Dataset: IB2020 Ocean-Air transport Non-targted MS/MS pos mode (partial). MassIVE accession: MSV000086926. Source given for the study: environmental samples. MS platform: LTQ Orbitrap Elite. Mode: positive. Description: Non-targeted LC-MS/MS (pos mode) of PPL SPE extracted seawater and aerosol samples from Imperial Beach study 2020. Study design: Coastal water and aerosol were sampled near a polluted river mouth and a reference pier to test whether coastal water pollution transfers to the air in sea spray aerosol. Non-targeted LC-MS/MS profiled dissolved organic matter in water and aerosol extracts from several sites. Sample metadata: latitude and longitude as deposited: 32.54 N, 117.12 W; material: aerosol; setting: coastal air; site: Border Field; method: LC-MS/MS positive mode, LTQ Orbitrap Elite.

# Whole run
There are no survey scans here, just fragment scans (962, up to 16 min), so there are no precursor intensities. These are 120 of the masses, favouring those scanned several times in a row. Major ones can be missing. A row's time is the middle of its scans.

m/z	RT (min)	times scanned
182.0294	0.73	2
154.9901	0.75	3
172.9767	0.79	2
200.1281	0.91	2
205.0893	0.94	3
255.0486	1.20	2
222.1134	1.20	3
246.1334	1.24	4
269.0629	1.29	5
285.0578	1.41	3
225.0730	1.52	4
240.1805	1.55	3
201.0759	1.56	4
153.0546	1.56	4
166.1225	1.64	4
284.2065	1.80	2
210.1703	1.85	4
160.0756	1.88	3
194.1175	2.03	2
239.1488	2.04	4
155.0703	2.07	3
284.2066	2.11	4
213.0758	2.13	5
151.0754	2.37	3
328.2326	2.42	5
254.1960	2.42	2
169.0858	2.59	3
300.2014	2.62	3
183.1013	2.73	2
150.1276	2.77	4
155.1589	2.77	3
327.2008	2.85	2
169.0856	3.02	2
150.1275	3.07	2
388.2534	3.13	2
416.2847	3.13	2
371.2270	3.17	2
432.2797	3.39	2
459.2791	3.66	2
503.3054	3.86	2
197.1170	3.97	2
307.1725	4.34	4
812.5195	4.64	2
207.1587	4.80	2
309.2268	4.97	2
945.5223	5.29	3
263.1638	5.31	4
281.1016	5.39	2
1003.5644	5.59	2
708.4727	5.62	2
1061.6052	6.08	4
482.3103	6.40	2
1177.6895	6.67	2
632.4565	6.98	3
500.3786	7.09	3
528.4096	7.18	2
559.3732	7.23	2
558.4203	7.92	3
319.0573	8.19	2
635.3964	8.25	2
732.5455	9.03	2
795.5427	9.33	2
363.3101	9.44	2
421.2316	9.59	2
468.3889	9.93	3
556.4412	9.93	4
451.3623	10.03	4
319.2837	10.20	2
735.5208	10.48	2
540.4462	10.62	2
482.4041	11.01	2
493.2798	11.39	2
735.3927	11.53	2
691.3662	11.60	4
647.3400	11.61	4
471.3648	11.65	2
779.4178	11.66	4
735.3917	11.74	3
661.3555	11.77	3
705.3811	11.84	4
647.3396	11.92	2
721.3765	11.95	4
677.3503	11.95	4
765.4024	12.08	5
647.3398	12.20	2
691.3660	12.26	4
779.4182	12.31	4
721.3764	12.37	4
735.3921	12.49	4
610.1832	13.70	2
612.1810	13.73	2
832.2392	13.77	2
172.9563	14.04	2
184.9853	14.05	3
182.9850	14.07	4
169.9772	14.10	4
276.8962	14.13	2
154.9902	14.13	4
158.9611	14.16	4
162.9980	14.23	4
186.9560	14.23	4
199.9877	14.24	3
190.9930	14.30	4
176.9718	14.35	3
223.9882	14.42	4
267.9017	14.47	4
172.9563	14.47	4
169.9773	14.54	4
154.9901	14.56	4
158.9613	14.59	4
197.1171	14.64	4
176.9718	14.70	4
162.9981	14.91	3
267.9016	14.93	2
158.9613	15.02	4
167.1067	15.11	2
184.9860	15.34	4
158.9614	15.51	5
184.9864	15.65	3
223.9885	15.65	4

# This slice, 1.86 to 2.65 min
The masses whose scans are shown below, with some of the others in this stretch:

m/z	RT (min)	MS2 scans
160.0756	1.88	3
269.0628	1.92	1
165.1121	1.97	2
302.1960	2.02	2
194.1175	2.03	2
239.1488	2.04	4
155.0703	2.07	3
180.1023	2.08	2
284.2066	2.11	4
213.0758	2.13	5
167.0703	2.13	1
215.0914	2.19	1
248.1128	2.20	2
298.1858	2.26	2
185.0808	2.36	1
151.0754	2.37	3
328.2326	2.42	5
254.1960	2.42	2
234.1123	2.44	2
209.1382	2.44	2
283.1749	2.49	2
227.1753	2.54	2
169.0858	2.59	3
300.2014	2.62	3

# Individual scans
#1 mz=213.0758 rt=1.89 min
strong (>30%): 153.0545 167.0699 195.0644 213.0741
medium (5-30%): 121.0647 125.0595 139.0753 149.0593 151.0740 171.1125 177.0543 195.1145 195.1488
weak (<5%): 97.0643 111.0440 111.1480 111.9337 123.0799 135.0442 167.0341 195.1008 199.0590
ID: Likely formula C10H12O5 ([M+H]+, ion C10H13O5+).
Peak formulas, by exact mass: 97.0643 C6H9O+; 111.0440 C6H7O2+; 121.0647 C8H9O+ (C2H4O4 lost); 123.0799 C8H11O+ (C2H2O4 lost); 125.0595 C7H9O2+ (C3H4O3 lost); 135.0442 C8H7O2+ (C2H6O3 lost); 139.0753 C8H11O2+ (C2H2O3 lost); 149.0593 C9H9O2+ (CH2O2 + H2O lost); 153.0545 C8H9O3+ (C2H4O2 lost); 167.0341 C8H7O4+ (C2H6O lost); 167.0699 C9H11O3+ (CH2O2 lost); 177.0543 C10H9O3+ (2 H2O lost); 195.0644 C10H11O4+ (H2O lost); 199.0590 C9H11O5+ (CH2 lost); 213.0741 C10H13O5+ (precursor)

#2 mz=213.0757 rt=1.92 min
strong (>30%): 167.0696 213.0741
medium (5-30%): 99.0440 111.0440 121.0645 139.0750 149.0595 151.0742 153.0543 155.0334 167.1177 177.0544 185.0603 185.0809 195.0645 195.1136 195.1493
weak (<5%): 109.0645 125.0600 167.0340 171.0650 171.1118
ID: Likely formula C10H12O5 ([M+H]+, ion C10H13O5+).
Peak formulas, by exact mass: 99.0440 C5H7O2+; 109.0645 C7H9O+; 111.0440 C6H7O2+; 121.0645 C8H9O+ (C2H4O4 lost); 125.0600 C7H9O2+ (C3H4O3 lost); 139.0750 C8H11O2+ (C2H2O3 lost); 149.0595 C9H9O2+ (CH2O2 + H2O lost); 151.0742 C9H11O2+ (CH2O3 lost); 153.0543 C8H9O3+ (C2H4O2 lost); 155.0334 C7H7O4+ (C3H6O lost); 167.0340 C8H7O4+ (C2H6O lost); 167.0696 C9H11O3+ (CH2O2 lost); 171.0650 C8H11O4+ (C2H2O lost); 177.0544 C10H9O3+ (2 H2O lost); 185.0809 C9H13O4+ (CO lost); 195.0645 C10H11O4+ (H2O lost); 213.0741 C10H13O5+ (precursor)

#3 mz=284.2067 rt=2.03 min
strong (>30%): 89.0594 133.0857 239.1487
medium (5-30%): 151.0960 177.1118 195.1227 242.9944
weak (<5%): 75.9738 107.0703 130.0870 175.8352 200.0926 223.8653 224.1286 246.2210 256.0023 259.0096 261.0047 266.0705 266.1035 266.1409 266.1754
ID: Tentatively 3,6,9,12,15-Pentaoxaheptadecan-1-ol, CCOCCOCCOCCOCCOCCO (C12H26O6, [M+NH4]+). Class: Organooxygen compounds.
Peak formulas, by exact mass: 89.0594 C4H9O2+; 133.0857 C6H13O3+; 151.0960 C6H15O4+; 195.1227 C8H19O5+ (C4H11NO lost); 239.1487 C10H23O6+ (C2H7N lost)
Ranked candidates for C12H26O6 [M+NH4]+: 3,6,9,12,15-Pentaoxaheptadecan-1-ol, CCOCCOCCOCCOCCOCCO 53%; something else 47%

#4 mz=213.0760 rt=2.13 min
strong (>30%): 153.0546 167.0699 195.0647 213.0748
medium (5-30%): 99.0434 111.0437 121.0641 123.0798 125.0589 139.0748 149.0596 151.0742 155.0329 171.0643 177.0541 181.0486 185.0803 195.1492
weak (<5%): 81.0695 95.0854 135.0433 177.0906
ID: The ion is C10H13O5+.
Peak formulas, by exact mass: 81.0695 C6H9+; 95.0854 C7H11+; 99.0434 C5H7O2+; 111.0437 C6H7O2+; 121.0641 C8H9O+ (C2H4O4 lost); 123.0798 C8H11O+ (C2H2O4 lost); 125.0589 C7H9O2+ (C3H4O3 lost); 135.0433 C8H7O2+ (C2H6O3 lost); 139.0748 C8H11O2+ (C2H2O3 lost); 149.0596 C9H9O2+ (CH2O2 + H2O lost); 151.0742 C9H11O2+ (CH2O3 lost); 153.0546 C8H9O3+ (C2H4O2 lost); 155.0329 C7H7O4+ (C3H6O lost); 167.0699 C9H11O3+ (CH2O2 lost); 171.0643 C8H11O4+ (C2H2O lost); 177.0541 C10H9O3+ (2 H2O lost); 181.0486 C9H9O4+ (CH4O lost); 185.0803 C9H13O4+ (CO lost); 195.0647 C10H11O4+ (H2O lost); 213.0748 C10H13O5+ (precursor)

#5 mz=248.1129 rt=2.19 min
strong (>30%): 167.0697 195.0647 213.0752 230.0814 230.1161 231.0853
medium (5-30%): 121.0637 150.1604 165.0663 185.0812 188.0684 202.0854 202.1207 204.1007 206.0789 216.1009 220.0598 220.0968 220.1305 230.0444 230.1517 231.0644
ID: Likely formula C10H14O6 ([M+NH4]+, ion C10H18NO6+).
Peak formulas, by exact mass: 121.0637 C8H9O+; 167.0697 C9H11O3+; 185.0812 C9H13O4+ (CH5NO2 lost); 195.0647 C10H11O4+ (2 H2O + NH3 lost); 213.0752 C10H13O5+ (H2O + NH3 lost); 231.0853 C10H15O6+ (NH3 lost)

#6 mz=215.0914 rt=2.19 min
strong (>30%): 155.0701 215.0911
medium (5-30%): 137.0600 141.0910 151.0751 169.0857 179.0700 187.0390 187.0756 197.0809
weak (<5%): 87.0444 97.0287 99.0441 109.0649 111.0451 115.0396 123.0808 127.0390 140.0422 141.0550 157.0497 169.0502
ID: Likely formula C10H14O5 ([M+H]+, ion C10H15O5+).
Peak formulas, by exact mass: 87.0444 C4H7O2+; 97.0287 C5H5O2+; 99.0441 C5H7O2+; 109.0649 C7H9O+; 115.0396 C5H7O3+; 123.0808 C8H11O+ (C2H4O4 lost); 127.0390 C6H7O3+ (C4H8O2 lost); 137.0600 C8H9O2+ (C2H6O3 lost); 141.0550 C7H9O3+ (C3H6O2 lost); 141.0910 C8H13O2+ (C2H2O3 lost); 151.0751 C9H11O2+ (CH2O2 + H2O lost); 155.0701 C8H11O3+ (C2H4O2 lost); 157.0497 C7H9O4+ (C3H6O lost); 169.0502 C8H9O4+ (C2H6O lost); 169.0857 C9H13O3+ (CH2O2 lost); 179.0700 C10H11O3+ (2 H2O lost); 197.0809 C10H13O4+ (H2O lost); 215.0911 C10H15O5+ (precursor)

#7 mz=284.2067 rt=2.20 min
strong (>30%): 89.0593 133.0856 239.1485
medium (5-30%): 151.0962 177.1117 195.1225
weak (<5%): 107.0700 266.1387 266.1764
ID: Tentatively 3,6,9,12,15-Pentaoxaheptadecan-1-ol, CCOCCOCCOCCOCCOCCO (C12H26O6, [M+NH4]+).
Peak formulas, by exact mass: 89.0593 C4H9O2+; 133.0856 C6H13O3+; 151.0962 C6H15O4+; 195.1225 C8H19O5+ (C4H11NO lost); 239.1485 C10H23O6+ (C2H7N lost)
Ranked candidates for C12H26O6 [M+NH4]+: 3,6,9,12,15-Pentaoxaheptadecan-1-ol, CCOCCOCCOCCOCCOCCO 54%; something else 46%

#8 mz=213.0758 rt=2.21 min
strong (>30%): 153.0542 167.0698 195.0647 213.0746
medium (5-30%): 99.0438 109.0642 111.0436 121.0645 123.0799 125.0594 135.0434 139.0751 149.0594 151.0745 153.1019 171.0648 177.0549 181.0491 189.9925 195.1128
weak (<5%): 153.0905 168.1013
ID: The ion is C10H13O5+.
Peak formulas, by exact mass: 99.0438 C5H7O2+; 109.0642 C7H9O+; 111.0436 C6H7O2+; 121.0645 C8H9O+ (C2H4O4 lost); 123.0799 C8H11O+ (C2H2O4 lost); 125.0594 C7H9O2+ (C3H4O3 lost); 135.0434 C8H7O2+ (C2H6O3 lost); 139.0751 C8H11O2+ (C2H2O3 lost); 149.0594 C9H9O2+ (CH2O2 + H2O lost); 151.0745 C9H11O2+ (CH2O3 lost); 153.0542 C8H9O3+ (C2H4O2 lost); 167.0698 C9H11O3+ (CH2O2 lost); 171.0648 C8H11O4+ (C2H2O lost); 177.0549 C10H9O3+ (2 H2O lost); 181.0491 C9H9O4+ (CH4O lost); 195.0647 C10H11O4+ (H2O lost); 213.0746 C10H13O5+ (precursor)

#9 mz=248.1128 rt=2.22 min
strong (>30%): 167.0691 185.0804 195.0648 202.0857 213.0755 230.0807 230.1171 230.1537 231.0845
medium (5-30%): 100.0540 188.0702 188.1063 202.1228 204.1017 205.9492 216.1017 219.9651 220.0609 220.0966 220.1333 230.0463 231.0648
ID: Ion formula probably C10H18NO6+.

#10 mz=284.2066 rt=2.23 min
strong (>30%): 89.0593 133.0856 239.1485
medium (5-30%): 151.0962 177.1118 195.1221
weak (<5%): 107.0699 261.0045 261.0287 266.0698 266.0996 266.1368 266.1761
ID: Tentatively 3,6,9,12,15-Pentaoxaheptadecan-1-ol, CCOCCOCCOCCOCCOCCO (C12H26O6, [M+NH4]+). Class: Organooxygen compounds.
Peak formulas, by exact mass: 89.0593 C4H9O2+; 133.0856 C6H13O3+; 151.0962 C6H15O4+; 195.1221 C8H19O5+ (C4H11NO lost); 239.1485 C10H23O6+ (C2H7N lost)
Ranked candidates for C12H26O6 [M+NH4]+: 3,6,9,12,15-Pentaoxaheptadecan-1-ol, CCOCCOCCOCCOCCOCCO 54%; something else 46%

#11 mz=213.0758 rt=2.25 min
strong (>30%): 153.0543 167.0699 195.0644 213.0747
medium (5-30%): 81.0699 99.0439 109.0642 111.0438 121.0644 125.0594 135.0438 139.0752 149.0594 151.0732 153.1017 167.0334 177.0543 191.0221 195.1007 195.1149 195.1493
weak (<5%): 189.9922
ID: The ion is C10H13O5+.
Peak formulas, by exact mass: 81.0699 C6H9+; 99.0439 C5H7O2+; 109.0642 C7H9O+; 111.0438 C6H7O2+; 121.0644 C8H9O+ (C2H4O4 lost); 125.0594 C7H9O2+ (C3H4O3 lost); 135.0438 C8H7O2+ (C2H6O3 lost); 139.0752 C8H11O2+ (C2H2O3 lost); 149.0594 C9H9O2+ (CH2O2 + H2O lost); 153.0543 C8H9O3+ (C2H4O2 lost); 167.0334 C8H7O4+ (C2H6O lost); 167.0699 C9H11O3+ (CH2O2 lost); 177.0543 C10H9O3+ (2 H2O lost); 195.0644 C10H11O4+ (H2O lost); 213.0747 C10H13O5+ (precursor)

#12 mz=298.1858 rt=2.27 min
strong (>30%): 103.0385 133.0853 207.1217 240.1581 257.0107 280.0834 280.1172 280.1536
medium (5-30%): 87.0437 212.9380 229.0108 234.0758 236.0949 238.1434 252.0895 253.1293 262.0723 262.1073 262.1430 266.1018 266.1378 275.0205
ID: The ion is C12H28NO7+. This scan alone may not settle the call.

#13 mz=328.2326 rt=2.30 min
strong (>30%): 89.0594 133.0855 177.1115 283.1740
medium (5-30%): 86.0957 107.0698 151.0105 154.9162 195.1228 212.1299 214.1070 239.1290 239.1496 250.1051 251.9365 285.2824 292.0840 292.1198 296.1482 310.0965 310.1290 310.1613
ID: Likely formula C14H30O7 ([M+NH4]+, ion C14H34NO7+).
Peak formulas, by exact mass: 89.0594 C4H9O2+; 107.0698 C4H11O3+; 133.0855 C6H13O3+; 177.1115 C8H17O4+; 195.1228 C8H19O5+; 283.1740 C12H27O7+ (C2H7N lost)
Ranked candidates for C14H30O7 [M+NH4]+: CCOCCOCCOCCOCCOCCOCCO 60%; something else 40%

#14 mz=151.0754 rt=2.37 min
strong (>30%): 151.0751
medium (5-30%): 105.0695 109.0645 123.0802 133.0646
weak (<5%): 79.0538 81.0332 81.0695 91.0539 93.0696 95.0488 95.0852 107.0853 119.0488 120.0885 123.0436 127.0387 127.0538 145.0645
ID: The ion is C9H11O2+.
Peak formulas, by exact mass: 79.0538 C6H7+ (C3H4O2 lost); 81.0332 C5H5O+ (C4H6O lost); 81.0695 C6H9+ (C3H2O2 lost); 91.0539 C7H7+ (C2H4O2 lost); 95.0488 C6H7O+ (C3H4O lost); 95.0852 C7H11+ (C2O2 lost); 105.0695 C8H9+ (CH2O2 lost); 107.0853 C8H11+ (CO2 lost); 109.0645 C7H9O+ (C2H2O lost); 119.0488 C8H7O+ (CH4O lost); 123.0436 C7H7O2+ (C2H4 lost); 123.0802 C8H11O+ (CO lost); 133.0646 C9H9O+ (H2O lost); 151.0751 C9H11O2+ (precursor)

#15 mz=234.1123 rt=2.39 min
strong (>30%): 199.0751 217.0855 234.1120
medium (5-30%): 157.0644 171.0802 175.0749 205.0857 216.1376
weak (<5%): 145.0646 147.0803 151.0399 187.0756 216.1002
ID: The ion is C13H16NO3+.
Peak formulas, by exact mass: 147.0803 C10H11O+ (C3H5NO2 lost); 157.0644 C11H9O+ (C2H7NO2 lost); 171.0802 C12H11O+ (CH5NO2 lost); 175.0749 C11H11O2+ (C2H5NO lost); 199.0751 C13H11O2+ (H2O + NH3 lost); 205.0857 C12H13O3+ (CH3N lost); 217.0855 C13H13O3+ (NH3 lost); 234.1120 C13H16NO3+ (precursor)

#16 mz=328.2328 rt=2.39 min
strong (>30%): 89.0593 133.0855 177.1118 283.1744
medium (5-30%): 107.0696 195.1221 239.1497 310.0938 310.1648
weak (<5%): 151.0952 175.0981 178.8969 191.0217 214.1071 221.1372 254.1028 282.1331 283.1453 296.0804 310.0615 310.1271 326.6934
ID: Likely formula C14H30O7 ([M+NH4]+, ion C14H34NO7+). Class: Organooxygen compounds.
Peak formulas, by exact mass: 89.0593 C4H9O2+; 107.0696 C4H11O3+; 133.0855 C6H13O3+; 151.0952 C6H15O4+; 177.1118 C8H17O4+; 195.1221 C8H19O5+; 283.1744 C12H27O7+ (C2H7N lost)
Ranked candidates for C14H30O7 [M+NH4]+: CCOCCOCCOCCOCCOCCOCCO 61%; something else 39%

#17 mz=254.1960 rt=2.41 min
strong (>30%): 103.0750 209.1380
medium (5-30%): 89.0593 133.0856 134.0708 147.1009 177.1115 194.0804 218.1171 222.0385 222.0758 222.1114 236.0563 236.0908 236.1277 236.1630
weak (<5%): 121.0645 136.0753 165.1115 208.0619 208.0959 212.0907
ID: Likely formula C11H24O5 ([M+NH4]+, ion C11H28NO5+).
Peak formulas, by exact mass: 89.0593 C4H9O2+; 103.0750 C5H11O2+; 121.0645 C8H9O+; 133.0856 C6H13O3+; 165.1115 C7H17O4+ (C4H11NO lost); 177.1115 C8H17O4+; 209.1380 C9H21O5+ (C2H7N lost)
Ranked candidates for C11H24O5 [M+NH4]+: 1-[2-[2-(2-ethoxyethoxy)ethoxy]ethoxy]-2-methoxyethane, CCOCCOCCOCCOCCOC 15%; something else 85%

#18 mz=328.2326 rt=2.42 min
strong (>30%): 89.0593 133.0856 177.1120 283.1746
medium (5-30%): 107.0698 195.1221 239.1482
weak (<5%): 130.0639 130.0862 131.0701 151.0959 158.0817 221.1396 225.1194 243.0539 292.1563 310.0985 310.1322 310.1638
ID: Likely formula C14H30O7 ([M+NH4]+, ion C14H34NO7+). Class: Organooxygen compounds.
Peak formulas, by exact mass: 89.0593 C4H9O2+; 107.0698 C4H11O3+; 133.0856 C6H13O3+; 177.1120 C8H17O4+; 195.1221 C8H19O5+; 239.1482 C10H23O6+ (C4H11NO lost); 283.1746 C12H27O7+ (C2H7N lost)
Ranked candidates for C14H30O7 [M+NH4]+: CCOCCOCCOCCOCCOCCOCCO 61%; something else 39%

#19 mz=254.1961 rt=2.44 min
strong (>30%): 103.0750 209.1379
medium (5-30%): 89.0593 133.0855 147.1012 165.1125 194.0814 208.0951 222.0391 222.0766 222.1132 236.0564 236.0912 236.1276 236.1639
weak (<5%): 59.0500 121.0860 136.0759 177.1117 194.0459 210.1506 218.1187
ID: Likely formula C11H24O5 ([M+NH4]+, ion C11H28NO5+).
Peak formulas, by exact mass: 89.0593 C4H9O2+; 103.0750 C5H11O2+; 133.0855 C6H13O3+; 165.1125 C7H17O4+ (C4H11NO lost); 209.1379 C9H21O5+ (C2H7N lost)
Ranked candidates for C11H24O5 [M+NH4]+: 1-[2-[2-(2-ethoxyethoxy)ethoxy]ethoxy]-2-methoxyethane, CCOCCOCCOCCOCCOC 16%; something else 84%

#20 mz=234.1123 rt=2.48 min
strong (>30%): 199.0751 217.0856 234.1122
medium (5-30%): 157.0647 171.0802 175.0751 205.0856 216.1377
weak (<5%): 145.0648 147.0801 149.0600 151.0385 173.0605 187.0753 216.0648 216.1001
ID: The ion is C13H16NO3+.
Peak formulas, by exact mass: 157.0647 C11H9O+ (C2H7NO2 lost); 171.0802 C12H11O+ (CH5NO2 lost); 175.0751 C11H11O2+ (C2H5NO lost); 199.0751 C13H11O2+ (H2O + NH3 lost); 205.0856 C12H13O3+ (CH3N lost); 217.0856 C13H13O3+ (NH3 lost); 234.1122 C13H16NO3+ (precursor)

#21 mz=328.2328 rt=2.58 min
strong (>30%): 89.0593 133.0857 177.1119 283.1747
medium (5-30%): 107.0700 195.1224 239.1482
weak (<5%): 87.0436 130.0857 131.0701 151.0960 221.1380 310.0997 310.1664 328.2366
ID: Likely formula C14H30O7 ([M+NH4]+, ion C14H34NO7+). Class: Organooxygen compounds.
Peak formulas, by exact mass: 89.0593 C4H9O2+; 107.0700 C4H11O3+; 133.0857 C6H13O3+; 151.0960 C6H15O4+; 177.1119 C8H17O4+; 195.1224 C8H19O5+; 239.1482 C10H23O6+ (C4H11NO lost); 283.1747 C12H27O7+ (C2H7N lost)
Ranked candidates for C14H30O7 [M+NH4]+: CCOCCOCCOCCOCCOCCOCCO 61%; something else 39%

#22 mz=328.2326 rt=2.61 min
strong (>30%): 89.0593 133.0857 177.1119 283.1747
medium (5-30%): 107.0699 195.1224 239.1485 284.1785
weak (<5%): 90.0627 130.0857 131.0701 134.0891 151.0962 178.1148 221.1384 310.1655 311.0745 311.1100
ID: Likely formula C14H30O7 ([M+NH4]+, ion C14H34NO7+). Class: Organooxygen compounds.
Peak formulas, by exact mass: 89.0593 C4H9O2+; 107.0699 C4H11O3+; 133.0857 C6H13O3+; 151.0962 C6H15O4+; 177.1119 C8H17O4+; 195.1224 C8H19O5+; 239.1485 C10H23O6+ (C4H11NO lost); 283.1747 C12H27O7+ (C2H7N lost)
Ranked candidates for C14H30O7 [M+NH4]+: CCOCCOCCOCCOCCOCCOCCO 61%; something else 39%

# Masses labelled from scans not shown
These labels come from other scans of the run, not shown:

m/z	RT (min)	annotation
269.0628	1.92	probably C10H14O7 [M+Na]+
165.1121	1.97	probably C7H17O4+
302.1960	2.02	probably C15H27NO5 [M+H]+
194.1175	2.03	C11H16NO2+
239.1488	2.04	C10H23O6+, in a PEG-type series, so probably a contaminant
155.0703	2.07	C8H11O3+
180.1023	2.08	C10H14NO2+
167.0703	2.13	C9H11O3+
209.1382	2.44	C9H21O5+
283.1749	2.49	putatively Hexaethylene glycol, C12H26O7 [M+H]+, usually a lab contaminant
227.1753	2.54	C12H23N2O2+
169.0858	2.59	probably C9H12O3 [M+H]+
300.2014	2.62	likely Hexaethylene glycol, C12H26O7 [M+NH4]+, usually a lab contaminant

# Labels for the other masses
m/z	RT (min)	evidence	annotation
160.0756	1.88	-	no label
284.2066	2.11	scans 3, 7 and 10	tentatively 3,6,9,12,15-Pentaoxaheptadecan-1-ol, C12H26O6 [M+NH4]+, usually a lab contaminant
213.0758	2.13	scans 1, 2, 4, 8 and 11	probably C10H12O5 [M+H]+
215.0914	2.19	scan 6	probably C10H14O5 [M+H]+
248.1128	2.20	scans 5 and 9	probably C10H14O6 [M+NH4]+
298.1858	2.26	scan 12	probably C12H28NO7+
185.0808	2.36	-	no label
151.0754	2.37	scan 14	C9H11O2+
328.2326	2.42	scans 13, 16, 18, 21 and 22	probably C14H30O7 [M+NH4]+, in a PEG-type series, so probably a contaminant
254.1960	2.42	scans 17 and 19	probably C11H24O5 [M+NH4]+
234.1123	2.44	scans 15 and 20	C13H16NO3+